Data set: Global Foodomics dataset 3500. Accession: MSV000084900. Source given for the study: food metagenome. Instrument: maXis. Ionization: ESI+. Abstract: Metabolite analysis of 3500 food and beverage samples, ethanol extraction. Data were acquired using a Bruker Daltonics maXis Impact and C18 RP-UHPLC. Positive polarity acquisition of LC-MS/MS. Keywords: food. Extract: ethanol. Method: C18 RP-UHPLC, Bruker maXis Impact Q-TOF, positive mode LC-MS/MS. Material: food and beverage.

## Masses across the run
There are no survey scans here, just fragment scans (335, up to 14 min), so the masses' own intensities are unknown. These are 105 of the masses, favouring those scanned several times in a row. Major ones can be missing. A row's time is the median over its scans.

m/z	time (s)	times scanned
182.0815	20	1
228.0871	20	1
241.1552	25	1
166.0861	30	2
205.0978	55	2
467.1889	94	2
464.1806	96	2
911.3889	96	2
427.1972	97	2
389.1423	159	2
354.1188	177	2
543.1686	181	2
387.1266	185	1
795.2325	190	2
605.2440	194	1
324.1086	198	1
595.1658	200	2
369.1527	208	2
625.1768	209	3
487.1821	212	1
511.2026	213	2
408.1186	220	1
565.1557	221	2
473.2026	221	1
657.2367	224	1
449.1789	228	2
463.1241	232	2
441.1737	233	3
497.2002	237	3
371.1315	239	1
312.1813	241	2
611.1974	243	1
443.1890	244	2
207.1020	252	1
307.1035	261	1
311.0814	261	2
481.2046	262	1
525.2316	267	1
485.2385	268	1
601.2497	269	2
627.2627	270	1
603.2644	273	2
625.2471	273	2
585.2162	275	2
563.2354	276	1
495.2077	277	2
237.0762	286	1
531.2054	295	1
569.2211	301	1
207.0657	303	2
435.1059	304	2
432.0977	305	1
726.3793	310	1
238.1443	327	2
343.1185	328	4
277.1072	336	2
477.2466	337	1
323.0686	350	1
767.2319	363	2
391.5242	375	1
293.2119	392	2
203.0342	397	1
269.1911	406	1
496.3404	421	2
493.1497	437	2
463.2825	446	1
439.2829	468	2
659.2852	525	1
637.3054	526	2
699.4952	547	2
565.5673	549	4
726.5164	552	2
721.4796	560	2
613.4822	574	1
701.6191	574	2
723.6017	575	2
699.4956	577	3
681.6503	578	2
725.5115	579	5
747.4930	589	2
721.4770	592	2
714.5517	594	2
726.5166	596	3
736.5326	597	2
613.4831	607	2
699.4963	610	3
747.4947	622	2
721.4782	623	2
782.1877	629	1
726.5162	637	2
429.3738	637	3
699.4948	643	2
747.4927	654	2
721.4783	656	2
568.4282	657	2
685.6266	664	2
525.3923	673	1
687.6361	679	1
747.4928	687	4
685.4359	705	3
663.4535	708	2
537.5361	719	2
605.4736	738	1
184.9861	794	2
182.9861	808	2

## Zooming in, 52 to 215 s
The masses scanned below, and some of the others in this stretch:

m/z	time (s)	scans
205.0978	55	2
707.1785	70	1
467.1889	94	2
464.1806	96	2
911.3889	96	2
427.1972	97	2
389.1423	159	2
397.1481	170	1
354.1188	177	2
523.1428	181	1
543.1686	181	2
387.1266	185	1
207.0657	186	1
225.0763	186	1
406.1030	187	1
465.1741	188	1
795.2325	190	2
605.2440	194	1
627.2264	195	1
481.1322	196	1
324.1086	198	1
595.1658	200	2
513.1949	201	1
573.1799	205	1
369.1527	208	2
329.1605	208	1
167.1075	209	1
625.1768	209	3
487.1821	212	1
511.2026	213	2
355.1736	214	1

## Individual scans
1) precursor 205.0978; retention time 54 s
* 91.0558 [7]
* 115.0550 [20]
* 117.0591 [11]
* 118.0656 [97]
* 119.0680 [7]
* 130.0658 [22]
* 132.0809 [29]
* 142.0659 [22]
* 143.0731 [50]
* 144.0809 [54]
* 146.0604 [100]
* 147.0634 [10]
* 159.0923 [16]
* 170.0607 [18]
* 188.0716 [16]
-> C11H12N2O2, seen as [M+H]+. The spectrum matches Tryptophan, NC(Cc1c[nH]c2ccccc12)C(=O)O (MSI level 2).
Annotated peaks:
115.0550 C9H7+ (C2H6N2O2 lost)
118.0656 C8H8N+ from *c1c[nH]c2ccccc12
130.0658 C9H8N+ indolylmethyl (quinolinium)
132.0809 C9H10N+ from *Cc1c[nH]c2ccccc12
142.0659 C10H8N+ (CH5NO2 lost)
143.0731 C10H9N+•
144.0809 C10H10N+ (CH3NO2 lost)
146.0604 C9H8NO+ (C2H5NO lost)
159.0923 C10H11N2+ tryptophan immonium
170.0607 C11H8NO+ (H2O + NH3 lost)
188.0716 C11H10NO2+ (NH3 lost)

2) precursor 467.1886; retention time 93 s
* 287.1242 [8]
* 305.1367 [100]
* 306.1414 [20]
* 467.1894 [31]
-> Likely formula C21H32O10 ([M+Na]+, ion C21H32NaO10+). Estimated probability 0.98.
Annotated peaks:
305.1367 C15H22NaO5+ (C6H10O5 lost)
467.1894 C21H32NaO10+ (precursor)

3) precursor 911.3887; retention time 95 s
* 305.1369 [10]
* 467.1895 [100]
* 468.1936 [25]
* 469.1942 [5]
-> Appears at about the same time as scan 2, and together they fit one molecule, C21H32O10, as [M+Na]+ there and [2M+Na]+ here. The ion is then C42H64NaO20+.
Annotated peaks:
305.1369 C15H22NaO5+
467.1895 C21H32NaO10+

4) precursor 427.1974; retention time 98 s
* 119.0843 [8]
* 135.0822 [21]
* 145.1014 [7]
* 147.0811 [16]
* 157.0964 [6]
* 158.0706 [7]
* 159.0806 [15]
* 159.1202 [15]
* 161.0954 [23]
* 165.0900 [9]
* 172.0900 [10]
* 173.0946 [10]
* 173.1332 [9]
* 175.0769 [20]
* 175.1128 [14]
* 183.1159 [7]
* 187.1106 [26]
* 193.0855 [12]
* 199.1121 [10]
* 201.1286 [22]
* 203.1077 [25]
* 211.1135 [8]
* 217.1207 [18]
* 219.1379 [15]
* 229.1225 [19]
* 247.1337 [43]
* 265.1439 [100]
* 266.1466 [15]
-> Likely formula C21H30O9 ([M+H]+, ion C21H31O9+). Estimated probability 0.92.
Annotated peaks:
145.1014 C11H13+
147.0811 C10H11O+
159.0806 C11H11O+
173.1332 C13H17+
175.1128 C12H15O+
199.1121 C14H15O+
201.1286 C14H17O+
203.1077 C13H15O2+
219.1379 C14H19O2+
229.1225 C15H17O2+ (C6H14O7 lost)
247.1337 C15H19O3+ (C6H12O6 lost)
265.1439 C15H21O4+ (C6H10O5 lost)

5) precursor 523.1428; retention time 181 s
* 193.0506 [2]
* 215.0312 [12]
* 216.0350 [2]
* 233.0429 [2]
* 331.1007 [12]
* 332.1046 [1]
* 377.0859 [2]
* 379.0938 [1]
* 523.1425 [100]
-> [M+Na]+, C22H28O13, COc1cc2ccc(=O)oc2cc1OC1OC(COC2OC(C)C(O)C(O)C2O)C(O)C(O)C1O, 6-methoxy-7-[3,4,5-trihydroxy-6-[(3,4,5-trihydroxy-6-methyloxan-2-yl)oxymethyl]oxan-2-yl]oxychromen-2-one [level 2] A positional isomer or stereoisomer could give the same spectrum.
Annotated peaks:
233.0429 C10H10NaO5+
331.1007 C12H20NaO9+ (C10H8O4 lost)
377.0859 C16H18NaO9+ (C6H10O4 lost)
523.1425 C22H28NaO13+ (precursor)

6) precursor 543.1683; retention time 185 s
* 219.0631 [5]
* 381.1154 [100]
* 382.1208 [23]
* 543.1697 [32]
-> Likely formula C22H32O14 ([M+Na]+, ion C22H32NaO14+). Estimated probability 0.98.
Annotated peaks:
219.0631 C10H12NaO4+
381.1154 C16H22NaO9+ (C6H10O5 lost)
543.1697 C22H32NaO14+ (precursor)

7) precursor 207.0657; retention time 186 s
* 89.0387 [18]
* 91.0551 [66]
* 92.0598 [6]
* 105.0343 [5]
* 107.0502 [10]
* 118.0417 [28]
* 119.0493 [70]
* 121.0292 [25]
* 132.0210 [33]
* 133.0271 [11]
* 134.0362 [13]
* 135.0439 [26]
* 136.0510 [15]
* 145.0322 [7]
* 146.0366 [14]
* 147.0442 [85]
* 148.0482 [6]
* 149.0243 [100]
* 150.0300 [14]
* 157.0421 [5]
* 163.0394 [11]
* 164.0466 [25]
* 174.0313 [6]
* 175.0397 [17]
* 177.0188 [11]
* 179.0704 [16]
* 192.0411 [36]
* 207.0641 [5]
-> Ion formula C11H11O4+; adduct and structure open. Estimated probability 1.00. Class: Cinnamic acids and derivatives.
Annotated peaks:
89.0387 C7H5+ (C4H6O4 lost)
91.0551 C7H7+ (C4H4O4 lost)
105.0343 C7H5O+ (C4H6O3 lost)
107.0502 C7H7O+ (C4H4O3 lost)
118.0417 C8H6O+•
119.0493 C8H7O+ (C3H4O3 lost)
121.0292 C7H5O2+ (C4H6O2 lost)
134.0362 C8H6O2+•
135.0439 C8H7O2+ (C3H4O2 lost)
146.0366 C9H6O2+•
147.0442 C9H7O2+ (C2H4O2 lost)
149.0243 C8H5O3+ (C3H6O lost)
163.0394 C9H7O3+ (C2H4O lost)
164.0466 C9H8O3+•
175.0397 C10H7O3+ (CH4O lost)
177.0188 C9H5O4+ (C2H6 lost)
179.0704 C10H11O3+ (CO lost)
207.0641 C11H11O4+ (precursor)

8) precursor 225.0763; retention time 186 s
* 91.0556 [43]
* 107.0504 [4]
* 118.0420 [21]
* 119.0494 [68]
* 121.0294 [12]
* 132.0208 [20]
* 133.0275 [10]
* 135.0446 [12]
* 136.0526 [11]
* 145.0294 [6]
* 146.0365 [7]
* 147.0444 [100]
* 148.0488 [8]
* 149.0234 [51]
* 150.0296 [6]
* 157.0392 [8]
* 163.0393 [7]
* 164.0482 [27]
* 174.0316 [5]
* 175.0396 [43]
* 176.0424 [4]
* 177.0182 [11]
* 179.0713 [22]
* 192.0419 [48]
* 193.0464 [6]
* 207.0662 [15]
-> C11H12O5, seen as [M+H]+. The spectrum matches Sinapic acid, COc1cc(C=CC(=O)O)cc(OC)c1O (MSI level 2).
Annotated peaks:
107.0504 C7H7O+ (C4H6O4 lost)
118.0420 C8H6O+•
119.0494 C8H7O+ (C3H6O4 lost)
121.0294 C7H5O2+ (C4H8O3 lost)
135.0446 C8H7O2+ (C3H6O3 lost)
145.0294 C9H5O2+
147.0444 C9H7O2+ coumaroyl acylium
149.0234 C8H5O3+ (C3H8O2 lost)
163.0393 C9H7O3+ caffeoyl acylium
164.0482 C9H8O3+•
175.0396 C10H7O3+
177.0182 C9H5O4+
179.0713 C10H11O3+ (CH2O2 lost)
192.0419 C10H8O4+•
207.0662 C11H11O4+ (H2O lost)

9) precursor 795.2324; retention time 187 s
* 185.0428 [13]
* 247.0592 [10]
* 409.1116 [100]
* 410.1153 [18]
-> Ion formula C34H44NaO20+; adduct and structure open. Estimated probability 0.97.
Annotated peaks:
185.0428 C6H10NaO5+
247.0592 C11H12NaO5+
409.1116 C17H22NaO10+

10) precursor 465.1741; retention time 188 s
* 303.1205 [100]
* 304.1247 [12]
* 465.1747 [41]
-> Likely formula C21H30O10 ([M+Na]+, ion C21H30NaO10+). Estimated probability 0.95.
Annotated peaks:
303.1205 C15H20NaO5+ (C6H10O5 lost)
465.1747 C21H30NaO10+ (precursor)

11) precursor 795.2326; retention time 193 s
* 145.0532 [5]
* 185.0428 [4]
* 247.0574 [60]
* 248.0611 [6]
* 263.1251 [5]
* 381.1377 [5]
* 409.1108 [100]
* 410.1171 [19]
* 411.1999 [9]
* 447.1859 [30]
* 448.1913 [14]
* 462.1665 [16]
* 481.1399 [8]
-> Ion formula C34H44NaO20+; adduct and structure open. Estimated probability 0.97.
Annotated peaks:
185.0428 C6H10NaO5+
381.1377 C13H26NaO11+
409.1108 C17H22NaO10+
411.1999 C19H32NaO8+
462.1665 C25H27NaO7+•
481.1399 C15H29O17+

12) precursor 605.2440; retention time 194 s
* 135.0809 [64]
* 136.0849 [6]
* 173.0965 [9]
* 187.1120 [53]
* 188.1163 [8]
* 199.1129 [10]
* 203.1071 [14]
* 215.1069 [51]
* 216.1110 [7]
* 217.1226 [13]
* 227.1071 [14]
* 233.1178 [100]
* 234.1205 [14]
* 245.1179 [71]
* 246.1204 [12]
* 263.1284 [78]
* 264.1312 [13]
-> Ion formula C27H41O15+; adduct and structure open. Estimated probability 1.00. Class: Prenol lipids.
Annotated peaks:
135.0809 C9H11O+
173.0965 C12H13O+
187.1120 C13H15O+
199.1129 C14H15O+
203.1071 C13H15O2+
215.1069 C14H15O2+
217.1226 C14H17O2+
227.1071 C15H15O2+
233.1178 C14H17O3+
245.1179 C15H17O3+
263.1284 C15H19O4+

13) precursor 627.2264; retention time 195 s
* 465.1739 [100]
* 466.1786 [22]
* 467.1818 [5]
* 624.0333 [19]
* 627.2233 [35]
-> Likely formula C27H40O15 ([M+Na]+, ion C27H40NaO15+). Estimated probability 0.92. Class: Prenol lipids. Another ion of the same compound would help confirm this.
Annotated peaks:
465.1739 C21H30NaO10+ (C6H10O5 lost)
627.2233 C27H40NaO15+ (precursor)

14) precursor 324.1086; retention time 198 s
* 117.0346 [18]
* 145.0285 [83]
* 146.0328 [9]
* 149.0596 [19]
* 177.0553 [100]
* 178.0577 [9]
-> Ion formula C15H18NO7+; adduct and structure open. Estimated probability 1.00.
Annotated peaks:
117.0346 C8H5O+
145.0285 C9H5O2+ (C6H13NO5 lost)
149.0596 C9H9O2+ (C6H9NO5 lost)
177.0553 C10H9O3+ (C5H9NO4 lost)

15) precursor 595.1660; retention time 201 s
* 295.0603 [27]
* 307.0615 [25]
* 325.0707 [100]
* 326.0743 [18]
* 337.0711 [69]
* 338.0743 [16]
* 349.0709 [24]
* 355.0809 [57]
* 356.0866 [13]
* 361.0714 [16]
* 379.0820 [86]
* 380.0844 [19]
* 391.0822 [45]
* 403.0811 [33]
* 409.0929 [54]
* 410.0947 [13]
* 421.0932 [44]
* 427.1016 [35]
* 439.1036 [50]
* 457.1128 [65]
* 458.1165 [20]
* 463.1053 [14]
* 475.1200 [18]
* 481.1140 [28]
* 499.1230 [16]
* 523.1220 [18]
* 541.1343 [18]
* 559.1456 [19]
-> C27H30O15, seen as [M+H]+. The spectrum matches Vicenin 2, O=c1cc(-c2ccc(O)cc2)oc2c(C3OC(CO)C(O)C(O)C3O)c(O)c(C3OC(CO)C(O)C(O)C3O)c(O)c12 (MSI level 2). Ambiguous: 5,7-dihydroxy-3-(4-hydroxyphenyl)-6,8-bis[3,4,5-trihydroxy-6-(hydroxymethyl)oxan-2-yl]chromen-4-one (O=c1c(-c2ccc(O)cc2)coc2c(C3OC(CO)C(O)C(O)C3O)c(O)c(C3OC(CO)C(O)C(O)C3O)c(O)c12) fits too. Compound class: Flavonoids.
Annotated peaks:
295.0603 C17H11O5+
307.0615 C18H11O5+
325.0707 C18H13O6+
337.0711 C19H13O6+
457.1128 C23H21O10+ (C4H10O5 lost)
463.1053 C25H19O9+
481.1140 C25H21O10+
541.1343 C27H25O12+ (3 H2O lost)
559.1456 C27H27O13+ (2 H2O lost)

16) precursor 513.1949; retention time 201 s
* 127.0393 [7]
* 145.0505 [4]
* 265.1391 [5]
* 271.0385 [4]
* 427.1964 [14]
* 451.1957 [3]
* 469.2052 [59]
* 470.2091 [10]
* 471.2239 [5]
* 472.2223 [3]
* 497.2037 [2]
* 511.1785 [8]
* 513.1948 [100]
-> Likely formula C22H34O12 ([M+Na]+, ion C22H34NaO12+). Estimated probability 0.89.
Annotated peaks:
127.0393 C6H7O3+
145.0505 C6H9O4+
427.1964 C19H32NaO9+ (C3H2O3 lost)
451.1957 C21H32NaO9+ (CH2O3 lost)
469.2052 C21H34NaO10+ (CO2 lost)
513.1948 C22H34NaO12+ (precursor)

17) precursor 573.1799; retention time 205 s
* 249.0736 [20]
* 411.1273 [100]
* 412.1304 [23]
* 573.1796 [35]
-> Likely formula C23H34O15 ([M+Na]+, ion C23H34NaO15+). Estimated probability 0.80.
Annotated peaks:
249.0736 C11H14NaO5+
411.1273 C17H24NaO10+ (C6H10O5 lost)
573.1796 C23H34NaO15+ (precursor)

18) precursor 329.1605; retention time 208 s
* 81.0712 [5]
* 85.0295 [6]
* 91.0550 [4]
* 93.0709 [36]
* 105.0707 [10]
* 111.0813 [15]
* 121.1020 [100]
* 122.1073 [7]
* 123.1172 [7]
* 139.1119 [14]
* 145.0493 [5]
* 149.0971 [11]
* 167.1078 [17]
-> Ion formula C16H25O7+; adduct and structure open. Estimated probability 1.00.
Annotated peaks:
85.0295 C4H5O2+
91.0550 C7H7+
93.0709 C7H9+
105.0707 C8H9+
111.0813 C7H11O+
121.1020 C9H13+
123.1172 C9H15+
139.1119 C9H15O+ (C7H10O6 lost)
145.0493 C6H9O4+ (C10H16O3 lost)
149.0971 C10H13O+ (C6H12O6 lost)
167.1078 C10H15O2+ (C6H10O5 lost)

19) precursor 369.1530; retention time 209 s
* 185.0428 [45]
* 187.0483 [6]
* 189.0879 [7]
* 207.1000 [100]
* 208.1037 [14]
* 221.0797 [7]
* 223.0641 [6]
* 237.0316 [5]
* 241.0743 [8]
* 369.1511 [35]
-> Likely formula C16H26O8 ([M+Na]+, ion C16H26NaO8+). Estimated probability 0.98.
Annotated peaks:
185.0428 C6H10NaO5+ (C10H16O3 lost)
207.1000 C10H16NaO3+ (C6H10O5 lost)
221.0797 C10H14NaO4+ (C6H12O4 lost)
369.1511 C16H26NaO8+ (precursor)

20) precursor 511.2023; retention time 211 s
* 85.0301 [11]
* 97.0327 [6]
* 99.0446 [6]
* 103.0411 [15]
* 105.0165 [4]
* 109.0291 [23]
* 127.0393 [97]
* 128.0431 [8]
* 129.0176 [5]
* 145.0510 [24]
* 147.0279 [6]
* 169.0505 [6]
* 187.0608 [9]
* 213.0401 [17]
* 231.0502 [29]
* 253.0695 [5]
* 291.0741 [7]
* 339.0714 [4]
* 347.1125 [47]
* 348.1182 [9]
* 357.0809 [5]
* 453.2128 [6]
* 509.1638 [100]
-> Likely formula C21H34O14 ([M+H]+, ion C21H35O14+). Estimated probability 0.89. Class: Saccharolipids. This scan alone may not settle the call.
Annotated peaks:
99.0446 C5H7O2+
109.0291 C6H5O2+
127.0393 C6H7O3+
145.0510 C6H9O4+
169.0505 C8H9O4+
187.0608 C8H11O5+
213.0401 C9H9O6+
231.0502 C9H11O7+
347.1125 C18H19O7+

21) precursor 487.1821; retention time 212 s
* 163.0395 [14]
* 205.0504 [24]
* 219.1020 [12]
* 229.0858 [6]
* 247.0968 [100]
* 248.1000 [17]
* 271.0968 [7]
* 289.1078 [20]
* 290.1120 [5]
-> Likely formula C22H30O12 ([M+H]+, ion C22H31O12+). Estimated probability 0.82.
Annotated peaks:
163.0395 C9H7O3+
205.0504 C11H9O4+
219.1020 C13H15O3+
229.0858 C14H13O3+
247.0968 C14H15O4+
289.1078 C16H17O5+ (C6H14O7 lost)
Ranked candidates for C22H30O12 [M+H]+:
CC(C)(O)CC(O)Oc1c(CCC(=O)O)c(OC2OC(CO)C(O)C(O)C2O)cc2occc12 12%
CC(C)(O)C(O)COc1c(OC2OC(CO)C(O)C(O)C2O)c(CCC(=O)O)cc2ccoc12 (in silico) 6%
something else 82%

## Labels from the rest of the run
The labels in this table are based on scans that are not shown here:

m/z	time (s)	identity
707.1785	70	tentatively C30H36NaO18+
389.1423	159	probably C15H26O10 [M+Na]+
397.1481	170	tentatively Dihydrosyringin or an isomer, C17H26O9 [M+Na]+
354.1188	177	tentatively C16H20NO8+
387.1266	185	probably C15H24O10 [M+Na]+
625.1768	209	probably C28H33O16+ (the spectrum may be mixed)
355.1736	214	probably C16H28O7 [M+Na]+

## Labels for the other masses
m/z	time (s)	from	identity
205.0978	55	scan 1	putatively Tryptophan, C11H12N2O2 [M+H]+
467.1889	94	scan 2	probably C21H32O10 [M+Na]+
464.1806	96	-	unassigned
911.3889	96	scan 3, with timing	probably [2M+Na]+ of the molecule that gives 467.1889 (C21H32O10)
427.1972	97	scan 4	probably C21H30O9 [M+H]+
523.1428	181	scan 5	putatively 6-methoxy-7-[3,4,5-trihydroxy-6-[(3,4,5-trihydroxy-6-methyloxan-2-yl)oxymethyl]oxan-2-yl]oxychromen-2-one or an isomer, C22H28O13 [M+Na]+
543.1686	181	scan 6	probably C22H32O14 [M+Na]+
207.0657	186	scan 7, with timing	probably [M+H-H2O]+ of the molecule that gives 225.0763 (putatively Sinapic acid)
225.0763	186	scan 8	putatively Sinapic acid, C11H12O5 [M+H]+
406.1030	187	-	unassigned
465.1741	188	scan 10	probably C21H30O10 [M+Na]+
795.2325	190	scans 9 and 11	C34H44NaO20+
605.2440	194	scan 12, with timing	probably [M+H]+ of the molecule that gives 627.2264 (C27H40O15)
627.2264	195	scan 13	probably C27H40O15 [M+Na]+
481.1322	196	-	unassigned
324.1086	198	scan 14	C15H18NO7+
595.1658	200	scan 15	putatively Vicenin 2 or an isomer, C27H30O15 [M+H]+
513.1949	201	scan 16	probably C22H34O12 [M+Na]+
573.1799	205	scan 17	probably C23H34O15 [M+Na]+
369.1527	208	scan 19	probably C16H26O8 [M+Na]+
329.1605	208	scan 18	C16H25O7+
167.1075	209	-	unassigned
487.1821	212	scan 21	probably C22H30O12 [M+H]+
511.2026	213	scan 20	probably C21H34O14 [M+H]+

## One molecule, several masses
- At 94 s, 2 masses probably come from one molecule, C21H32O10: 467.1889 [M+Na]+ and 911.3889 [2M+Na]+.
- At 186 s, 2 masses probably come from one molecule, putatively Sinapic acid (C11H12O5): 225.0763 [M+H]+ and 207.0657 [M+H-H2O]+.
- At 195 s, 2 masses probably come from one molecule, C27H40O15: 627.2264 [M+Na]+ and 605.2440 [M+H]+.